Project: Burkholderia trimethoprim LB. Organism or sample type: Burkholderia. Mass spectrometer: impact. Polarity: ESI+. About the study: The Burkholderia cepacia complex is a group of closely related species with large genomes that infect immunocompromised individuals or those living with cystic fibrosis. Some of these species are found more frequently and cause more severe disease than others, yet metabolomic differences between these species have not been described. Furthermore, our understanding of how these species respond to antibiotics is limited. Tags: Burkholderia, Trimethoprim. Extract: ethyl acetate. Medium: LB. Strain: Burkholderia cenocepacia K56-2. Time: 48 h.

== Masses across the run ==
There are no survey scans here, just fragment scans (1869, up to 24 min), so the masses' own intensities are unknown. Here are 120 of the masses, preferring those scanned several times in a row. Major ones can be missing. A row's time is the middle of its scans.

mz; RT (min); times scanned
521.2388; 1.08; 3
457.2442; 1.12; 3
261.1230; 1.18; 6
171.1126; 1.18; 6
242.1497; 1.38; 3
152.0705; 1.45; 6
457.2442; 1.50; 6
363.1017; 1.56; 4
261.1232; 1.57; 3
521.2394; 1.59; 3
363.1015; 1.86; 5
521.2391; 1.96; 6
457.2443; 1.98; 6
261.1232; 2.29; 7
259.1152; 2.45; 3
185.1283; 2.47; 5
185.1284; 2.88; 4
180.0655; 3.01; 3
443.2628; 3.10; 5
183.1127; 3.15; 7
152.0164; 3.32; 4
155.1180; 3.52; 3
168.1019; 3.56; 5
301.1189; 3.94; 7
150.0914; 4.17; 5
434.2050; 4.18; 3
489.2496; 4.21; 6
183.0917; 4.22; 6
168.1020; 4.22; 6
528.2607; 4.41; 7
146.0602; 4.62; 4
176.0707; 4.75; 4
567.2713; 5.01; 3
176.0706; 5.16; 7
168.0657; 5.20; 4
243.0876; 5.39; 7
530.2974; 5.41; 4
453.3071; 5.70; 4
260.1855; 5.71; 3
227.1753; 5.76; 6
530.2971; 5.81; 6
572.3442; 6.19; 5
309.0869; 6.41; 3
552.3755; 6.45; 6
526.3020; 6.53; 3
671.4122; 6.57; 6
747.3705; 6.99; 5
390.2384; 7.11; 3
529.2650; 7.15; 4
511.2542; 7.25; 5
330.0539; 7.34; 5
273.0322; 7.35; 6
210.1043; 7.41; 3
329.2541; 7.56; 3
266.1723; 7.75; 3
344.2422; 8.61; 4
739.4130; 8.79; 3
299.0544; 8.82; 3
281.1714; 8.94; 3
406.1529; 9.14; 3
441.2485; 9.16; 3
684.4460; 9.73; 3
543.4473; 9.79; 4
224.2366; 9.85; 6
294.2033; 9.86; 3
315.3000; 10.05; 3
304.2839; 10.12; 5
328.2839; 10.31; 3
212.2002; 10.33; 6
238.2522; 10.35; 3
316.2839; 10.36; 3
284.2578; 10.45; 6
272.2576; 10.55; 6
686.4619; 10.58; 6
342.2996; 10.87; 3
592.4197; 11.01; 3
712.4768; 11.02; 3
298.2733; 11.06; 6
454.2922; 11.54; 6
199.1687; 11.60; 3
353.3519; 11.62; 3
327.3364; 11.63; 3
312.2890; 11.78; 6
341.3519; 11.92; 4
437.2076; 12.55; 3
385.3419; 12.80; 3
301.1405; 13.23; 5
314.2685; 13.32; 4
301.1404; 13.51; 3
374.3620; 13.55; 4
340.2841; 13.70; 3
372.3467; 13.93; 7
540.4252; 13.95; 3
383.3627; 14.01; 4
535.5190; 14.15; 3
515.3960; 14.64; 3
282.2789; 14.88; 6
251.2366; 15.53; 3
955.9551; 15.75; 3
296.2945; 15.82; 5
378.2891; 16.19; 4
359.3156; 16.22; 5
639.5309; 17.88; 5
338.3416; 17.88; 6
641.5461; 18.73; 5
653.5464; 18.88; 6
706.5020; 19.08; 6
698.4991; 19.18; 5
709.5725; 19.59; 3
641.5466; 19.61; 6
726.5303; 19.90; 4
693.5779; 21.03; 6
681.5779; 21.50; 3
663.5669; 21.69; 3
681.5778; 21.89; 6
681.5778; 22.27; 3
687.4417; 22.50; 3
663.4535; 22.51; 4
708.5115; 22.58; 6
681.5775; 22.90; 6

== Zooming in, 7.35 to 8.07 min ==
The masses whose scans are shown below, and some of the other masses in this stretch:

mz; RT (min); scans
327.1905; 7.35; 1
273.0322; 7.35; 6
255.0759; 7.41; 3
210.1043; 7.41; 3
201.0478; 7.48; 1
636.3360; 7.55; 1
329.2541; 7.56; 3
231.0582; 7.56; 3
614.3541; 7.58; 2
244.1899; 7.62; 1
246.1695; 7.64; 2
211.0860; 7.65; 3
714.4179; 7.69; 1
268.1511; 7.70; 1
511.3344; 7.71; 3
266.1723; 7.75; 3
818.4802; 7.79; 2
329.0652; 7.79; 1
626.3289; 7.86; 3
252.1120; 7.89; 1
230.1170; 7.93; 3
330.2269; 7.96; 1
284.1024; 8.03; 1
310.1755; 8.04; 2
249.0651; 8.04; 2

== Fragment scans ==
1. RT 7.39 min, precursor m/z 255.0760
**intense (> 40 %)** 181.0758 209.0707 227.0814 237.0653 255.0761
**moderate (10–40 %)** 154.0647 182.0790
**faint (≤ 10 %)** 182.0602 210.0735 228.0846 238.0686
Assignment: Peaks explained: 209.0707 C13H9N2O+, 181.0758 C12H9N2+. C14H11N2O3+; most likely C14H10N2O3 as [M+H]+. No structure assigned. Estimated probability 0.98.
Candidates for C14H10N2O3 [M+H]+, with the chance of each: 9H-Pyrido(3,4-b)indole-3-carboxylic acid, 1-acetyl-, CC(=O)c1nc(C(=O)O)cc2c1[nH]c1ccccc12: 0.15 | O=C(O)c1cc2c([nH]c3ccccc32)c(C=CO)n1 (in silico): 0.10 | not listed: 0.75

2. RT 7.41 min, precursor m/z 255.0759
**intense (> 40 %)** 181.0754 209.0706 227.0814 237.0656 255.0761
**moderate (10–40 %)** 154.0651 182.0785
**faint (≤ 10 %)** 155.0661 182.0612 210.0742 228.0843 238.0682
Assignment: Peaks explained: 227.0814 C13H11N2O2+, 209.0706 C13H9N2O+, 181.0754 C12H9N2+. C14H11N2O3+; most likely C14H10N2O3 as [M+H]+. No structure assigned. Estimated probability 0.98.
Candidates for C14H10N2O3 [M+H]+, with the chance of each: 9H-Pyrido(3,4-b)indole-3-carboxylic acid, 1-acetyl-, CC(=O)c1nc(C(=O)O)cc2c1[nH]c1ccccc12: 0.15 | O=C(O)c1cc2c([nH]c3ccccc32)c(C=CO)n1 (in silico): 0.10 | not listed: 0.75

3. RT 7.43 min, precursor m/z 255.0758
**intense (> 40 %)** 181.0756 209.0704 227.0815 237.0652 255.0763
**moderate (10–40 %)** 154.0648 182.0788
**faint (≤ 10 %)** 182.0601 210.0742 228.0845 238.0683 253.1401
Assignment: Assigned ions: 237.0652 C14H9N2O2+, 209.0704 C13H9N2O+, 181.0756 C12H9N2+, 154.0648 C11H8N+. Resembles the [M+H]+ spectrum of 3-(9H-pyrido(3,4-b)indol-1-yl)propanoic acid (O=C(O)CCc1nccc2c1[nH]c1ccccc12, m/z 241.0972); the precursor differs by +O -H2. So [M+H]+ of C14H10N2O3. Treat the relationship as a lead only.

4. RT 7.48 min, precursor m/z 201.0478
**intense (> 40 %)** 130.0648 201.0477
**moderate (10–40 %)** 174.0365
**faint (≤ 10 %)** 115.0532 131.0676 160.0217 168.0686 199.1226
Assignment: Fragments: 174.0365 C10H8NS+, 130.0648 C9H8N+. C11H9N2S+; most likely C11H8N2S as [M+H]+. No structure assigned. Estimated probability 0.98.
Candidates for C11H8N2S [M+H]+, with the chance of each: 5-(1H-indol-3-yl)-1,3-thiazole, c1ccc2c(-c3cncs3)c[nH]c2c1: 0.12 | 5-(1H-indol-2-yl)-1,3-thiazole, c1ccc2[nH]c(-c3cncs3)cc2c1: 0.04 | not listed: 0.84

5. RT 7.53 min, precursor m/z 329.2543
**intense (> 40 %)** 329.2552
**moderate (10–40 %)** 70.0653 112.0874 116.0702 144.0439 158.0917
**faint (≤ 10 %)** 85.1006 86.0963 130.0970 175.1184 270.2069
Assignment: Peaks explained: 158.0917 C6H12N3O2+, 116.0702 C5H10NO2+, 112.0874 C5H10N3+, 70.0653 C4H8N+. C16H33N4O3+; most likely C16H32N4O3 as [M+H]+. No structure assigned. Estimated probability 0.97.

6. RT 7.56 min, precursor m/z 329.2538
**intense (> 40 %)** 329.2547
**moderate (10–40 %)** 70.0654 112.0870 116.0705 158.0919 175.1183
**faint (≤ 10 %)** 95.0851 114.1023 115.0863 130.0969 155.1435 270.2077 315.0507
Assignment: Tentative: C10:0 N-Acyl Arginine (C16H32N4O3, [M+H]+), CCCCCCCCCC(=O)NC(CCCN=C(N)N)C(=O)O, or a close isomer.

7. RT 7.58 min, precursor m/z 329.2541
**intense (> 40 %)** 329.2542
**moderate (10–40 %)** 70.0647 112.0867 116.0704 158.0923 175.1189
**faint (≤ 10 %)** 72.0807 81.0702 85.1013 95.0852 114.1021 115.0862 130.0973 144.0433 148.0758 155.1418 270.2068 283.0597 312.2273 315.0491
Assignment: Assigned product ions: 175.1189 C6H15N4O2+, 158.0923 C6H12N3O2+, 116.0704 C5H10NO2+, 70.0647 C4H8N+. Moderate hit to C10:0 N-Acyl Arginine, C(CCCCC)CCCC(=O)NC(CCCN=C(N)N)C(=O)O; C16H32N4O3 as [M+H]+. The formula is firmer than the structure.

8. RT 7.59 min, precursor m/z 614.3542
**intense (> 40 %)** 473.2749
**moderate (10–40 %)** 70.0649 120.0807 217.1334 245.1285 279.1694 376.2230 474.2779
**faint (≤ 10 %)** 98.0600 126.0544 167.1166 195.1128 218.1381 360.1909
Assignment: Low-mass fragments fit 120.0807 C8H10N+, 70.0649 C4H8N+. Commonly read as 120.0807 (phenylalanine immonium), 70.0649 (proline immonium), though other structures fit.

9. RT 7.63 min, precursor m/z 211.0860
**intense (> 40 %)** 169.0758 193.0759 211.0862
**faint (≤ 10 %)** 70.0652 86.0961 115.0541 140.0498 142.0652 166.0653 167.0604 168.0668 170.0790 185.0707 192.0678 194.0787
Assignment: Fragment formulas: 193.0759 C13H9N2+, 185.0707 C11H9N2O+, 169.0758 C11H9N2+, 167.0604 C11H7N2+, 166.0653 C12H8N+. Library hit: 1-acetyl beta carboline; C13H10N2O; [M+H]+; c1cnc(C(C)=O)c2[nH]c3ccccc3c12.

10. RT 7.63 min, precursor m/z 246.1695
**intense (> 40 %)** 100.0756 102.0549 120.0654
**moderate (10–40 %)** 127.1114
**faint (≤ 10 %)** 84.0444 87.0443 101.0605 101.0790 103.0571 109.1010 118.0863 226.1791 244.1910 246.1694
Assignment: Assigned product ions: 127.1114 C8H15O+, 120.0654 C4H10NO3+, 102.0549 C4H8NO2+, 100.0756 C5H10NO+. Composition C12H24NO4+; not identified further. Estimated probability 1.00.

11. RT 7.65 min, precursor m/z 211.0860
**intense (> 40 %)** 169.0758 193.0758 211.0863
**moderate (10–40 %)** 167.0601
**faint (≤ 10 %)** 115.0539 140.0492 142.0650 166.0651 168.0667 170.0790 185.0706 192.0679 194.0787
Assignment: Neutral losses: H2O (water) to 193.0758. [M+H]+ of 1-acetyl beta carboline (C13H10N2O); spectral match. CC(=O)c1nccc2c1[nH]c1ccccc12

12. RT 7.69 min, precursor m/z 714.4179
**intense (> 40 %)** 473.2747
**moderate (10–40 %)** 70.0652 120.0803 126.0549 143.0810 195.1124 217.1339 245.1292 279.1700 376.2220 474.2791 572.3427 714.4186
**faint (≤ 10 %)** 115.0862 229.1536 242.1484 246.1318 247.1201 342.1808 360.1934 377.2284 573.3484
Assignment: Peaks explained: 473.2747 C25H37N4O5+, 279.1700 C15H23N2O3+, 217.1339 C13H17N2O+. C36H56N7O8+; most likely C36H55N7O8 as [M+H]+. No structure assigned. Estimated probability 0.97. Class: Polypeptides.

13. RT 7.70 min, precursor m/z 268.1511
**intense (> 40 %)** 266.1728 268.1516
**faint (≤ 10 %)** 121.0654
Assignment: Composition C12H23NNaO4+; not identified further. Another ion of the same compound would help confirm this.

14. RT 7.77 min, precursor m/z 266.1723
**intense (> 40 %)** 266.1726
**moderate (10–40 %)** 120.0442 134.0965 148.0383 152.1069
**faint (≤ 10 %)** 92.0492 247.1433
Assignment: Composition C13H25NNaO3+; not identified further. Another ion of the same compound would help confirm this.

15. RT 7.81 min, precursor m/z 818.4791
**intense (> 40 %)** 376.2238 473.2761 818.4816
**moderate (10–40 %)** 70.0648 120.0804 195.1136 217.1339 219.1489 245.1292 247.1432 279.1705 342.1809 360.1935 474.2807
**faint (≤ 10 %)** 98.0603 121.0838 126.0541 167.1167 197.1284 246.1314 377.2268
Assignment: Low-mass fragments fit 120.0804 C8H10N+, 98.0603 C5H8NO+, 70.0648 C4H8N+. Commonly read as 120.0804 (phenylalanine immonium), though other structures fit.

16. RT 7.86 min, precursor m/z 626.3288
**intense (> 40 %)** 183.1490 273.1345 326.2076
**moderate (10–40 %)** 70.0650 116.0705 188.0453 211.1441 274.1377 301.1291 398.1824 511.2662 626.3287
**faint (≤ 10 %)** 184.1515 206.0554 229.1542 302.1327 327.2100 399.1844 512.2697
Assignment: Assigned product ions: 211.1441 C11H19N2O2+, 183.1490 C10H19N2O+. C31H44N7O7+; most likely C31H43N7O7 as [M+H]+. No structure assigned. Estimated probability 0.75.

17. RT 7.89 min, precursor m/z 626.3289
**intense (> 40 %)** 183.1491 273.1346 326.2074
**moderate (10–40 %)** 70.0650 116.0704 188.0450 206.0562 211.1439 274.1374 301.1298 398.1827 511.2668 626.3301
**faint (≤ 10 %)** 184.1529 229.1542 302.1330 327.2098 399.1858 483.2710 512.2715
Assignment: Assigned product ions: 211.1439 C11H19N2O2+, 183.1491 C10H19N2O+. C31H44N7O7+; most likely C31H43N7O7 as [M+H]+. No structure assigned. Estimated probability 0.75.

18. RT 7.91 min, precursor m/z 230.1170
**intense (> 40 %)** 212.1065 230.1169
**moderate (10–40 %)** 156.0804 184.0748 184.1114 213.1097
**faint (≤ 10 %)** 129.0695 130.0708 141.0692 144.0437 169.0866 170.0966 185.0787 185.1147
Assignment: Assigned product ions: 212.1065 C14H14NO+, 184.1114 C13H14N+, 184.0748 C12H10NO+, 156.0804 C11H10N+, 141.0692 C11H9+, 129.0695 C10H9+. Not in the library, but it fragments like 2-hydroxy-1-phenyl-5,6,7,8-tetrahydropyrrolizin-3-one (O=C1C(=O)N2CCCC2C1c1ccccc1) offset by +14.0157 = +CH2. That gives C14H15NO2 ([M+H]+). Reads as one more CH2 (methylated form or homolog). The scaffold is a hypothesis.

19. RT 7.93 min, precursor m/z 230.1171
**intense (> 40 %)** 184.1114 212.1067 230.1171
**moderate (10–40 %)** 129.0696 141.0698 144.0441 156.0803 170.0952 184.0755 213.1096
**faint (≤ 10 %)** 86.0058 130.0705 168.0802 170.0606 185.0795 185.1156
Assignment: Fragments: 212.1067 C14H14NO+, 184.1114 C13H14N+, 184.0755 C12H10NO+. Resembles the [M+H]+ spectrum of 2-hydroxy-1-phenyl-5,6,7,8-tetrahydropyrrolizin-3-one (O=C1C(=O)N2CCCC2C1c1ccccc1, m/z 216.1019); the precursor differs by +CH2. That gives C14H15NO2 ([M+H]+). Likely change: one more CH2 (methylated form or homolog). Treat the relationship as a lead only.

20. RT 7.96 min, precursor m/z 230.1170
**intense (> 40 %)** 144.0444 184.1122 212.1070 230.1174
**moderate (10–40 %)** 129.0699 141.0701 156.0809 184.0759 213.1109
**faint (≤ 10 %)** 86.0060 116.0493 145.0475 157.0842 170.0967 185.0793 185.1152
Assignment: Assigned product ions: 212.1070 C14H14NO+, 184.1122 C13H14N+, 184.0759 C12H10NO+. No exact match. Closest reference: 2-hydroxy-1-phenyl-5,6,7,8-tetrahydropyrrolizin-3-one, O=C1C(=O)N2CCCC2C1c1ccccc1 ([M+H]+ 216.1019), shifted by +14.0157 (+CH2). That gives C14H15NO2 ([M+H]+). The formula is firmer than the structure.

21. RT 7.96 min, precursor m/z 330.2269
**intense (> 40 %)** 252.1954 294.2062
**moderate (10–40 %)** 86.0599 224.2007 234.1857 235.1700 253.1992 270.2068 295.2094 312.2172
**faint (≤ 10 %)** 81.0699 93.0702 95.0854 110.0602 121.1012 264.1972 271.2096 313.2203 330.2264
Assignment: Fragments: 312.2172 C17H30NO4+, 294.2062 C17H28NO3+, 270.2068 C15H28NO3+, 252.1954 C15H26NO2+. Ion C17H32NO5+; neutral C17H31NO5, RDBE 3; structure open.

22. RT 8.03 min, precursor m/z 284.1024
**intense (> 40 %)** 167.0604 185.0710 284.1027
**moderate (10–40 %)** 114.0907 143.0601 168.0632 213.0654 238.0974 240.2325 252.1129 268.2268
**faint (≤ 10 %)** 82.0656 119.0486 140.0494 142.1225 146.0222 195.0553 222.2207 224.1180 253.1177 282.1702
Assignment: Assigned ions: 185.0710 C11H9N2O+, 167.0604 C11H7N2+. C15H14N3O3+; most likely C15H13N3O3 as [M+H]+. No structure assigned. Estimated probability 0.94.
Candidates for C15H13N3O3 [M+H]+, with the chance of each: 2-(9H-pyrido[3,4-b]indole-3-carbonylamino)propanoic acid, CC(NC(=O)c1cc2c(cn1)[nH]c1ccccc12)C(=O)O: 0.51 | CC(NC(=O)c1nccc2c1[nH]c1ccccc12)C(=O)O (in silico): 0.08 | not listed: 0.41

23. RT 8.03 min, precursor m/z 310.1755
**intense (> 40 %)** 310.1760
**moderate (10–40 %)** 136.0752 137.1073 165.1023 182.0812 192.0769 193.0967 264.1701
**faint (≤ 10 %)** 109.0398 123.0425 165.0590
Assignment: Assigned ions: 193.0967 C10H13N2O2+, 165.1023 C9H13N2O+. C15H24N3O4+; most likely C15H23N3O4 as [M+H]+. No structure assigned. Estimated probability 0.95. Class: Carboxylic acids and derivatives.

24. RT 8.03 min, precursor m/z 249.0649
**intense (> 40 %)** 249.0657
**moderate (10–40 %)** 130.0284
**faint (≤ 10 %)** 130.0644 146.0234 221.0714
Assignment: [M+H]+ of C15H8N2O2: Tryptanthrin, O=C1c2ccccc2-n2c1nc1ccccc1c2=O. Estimated probability 0.95.
Candidates for C15H8N2O2 [M+H]+, with the chance of each: Tryptanthrin, O=C1c2ccccc2-n2c1nc1ccccc1c2=O: 0.95 | not listed: 0.05

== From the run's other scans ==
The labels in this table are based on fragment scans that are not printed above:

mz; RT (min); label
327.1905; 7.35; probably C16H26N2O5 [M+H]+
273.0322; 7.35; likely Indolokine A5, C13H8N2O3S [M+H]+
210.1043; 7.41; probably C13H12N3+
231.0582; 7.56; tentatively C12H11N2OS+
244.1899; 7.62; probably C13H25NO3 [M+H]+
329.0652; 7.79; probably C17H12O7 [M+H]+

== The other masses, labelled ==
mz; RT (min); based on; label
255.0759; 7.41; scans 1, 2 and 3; probably C14H10N2O3 [M+H]+
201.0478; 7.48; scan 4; probably C11H8N2S [M+H]+
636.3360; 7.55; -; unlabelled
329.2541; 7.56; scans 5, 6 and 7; tentatively C10:0 N-Acyl Arginine or an isomer, C16H32N4O3 [M+H]+
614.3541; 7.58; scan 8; unlabelled
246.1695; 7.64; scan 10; C12H24NO4+
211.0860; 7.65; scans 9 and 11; putatively 1-acetyl beta carboline, C13H10N2O [M+H]+
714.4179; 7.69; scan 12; probably C36H55N7O8 [M+H]+
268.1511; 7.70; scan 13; probably C12H23NNaO4+
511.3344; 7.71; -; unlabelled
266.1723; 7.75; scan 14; probably C13H25NNaO3+
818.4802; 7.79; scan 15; unlabelled
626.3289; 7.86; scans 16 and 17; probably C31H43N7O7 [M+H]+
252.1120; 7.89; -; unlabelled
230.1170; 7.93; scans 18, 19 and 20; probably C14H15NO2 [M+H]+
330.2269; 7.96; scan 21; C17H32NO5+
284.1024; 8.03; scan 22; probably C15H13N3O3 [M+H]+
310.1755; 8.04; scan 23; probably C15H23N3O4 [M+H]+
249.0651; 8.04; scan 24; Tryptanthrin, C15H8N2O2 [M+H]+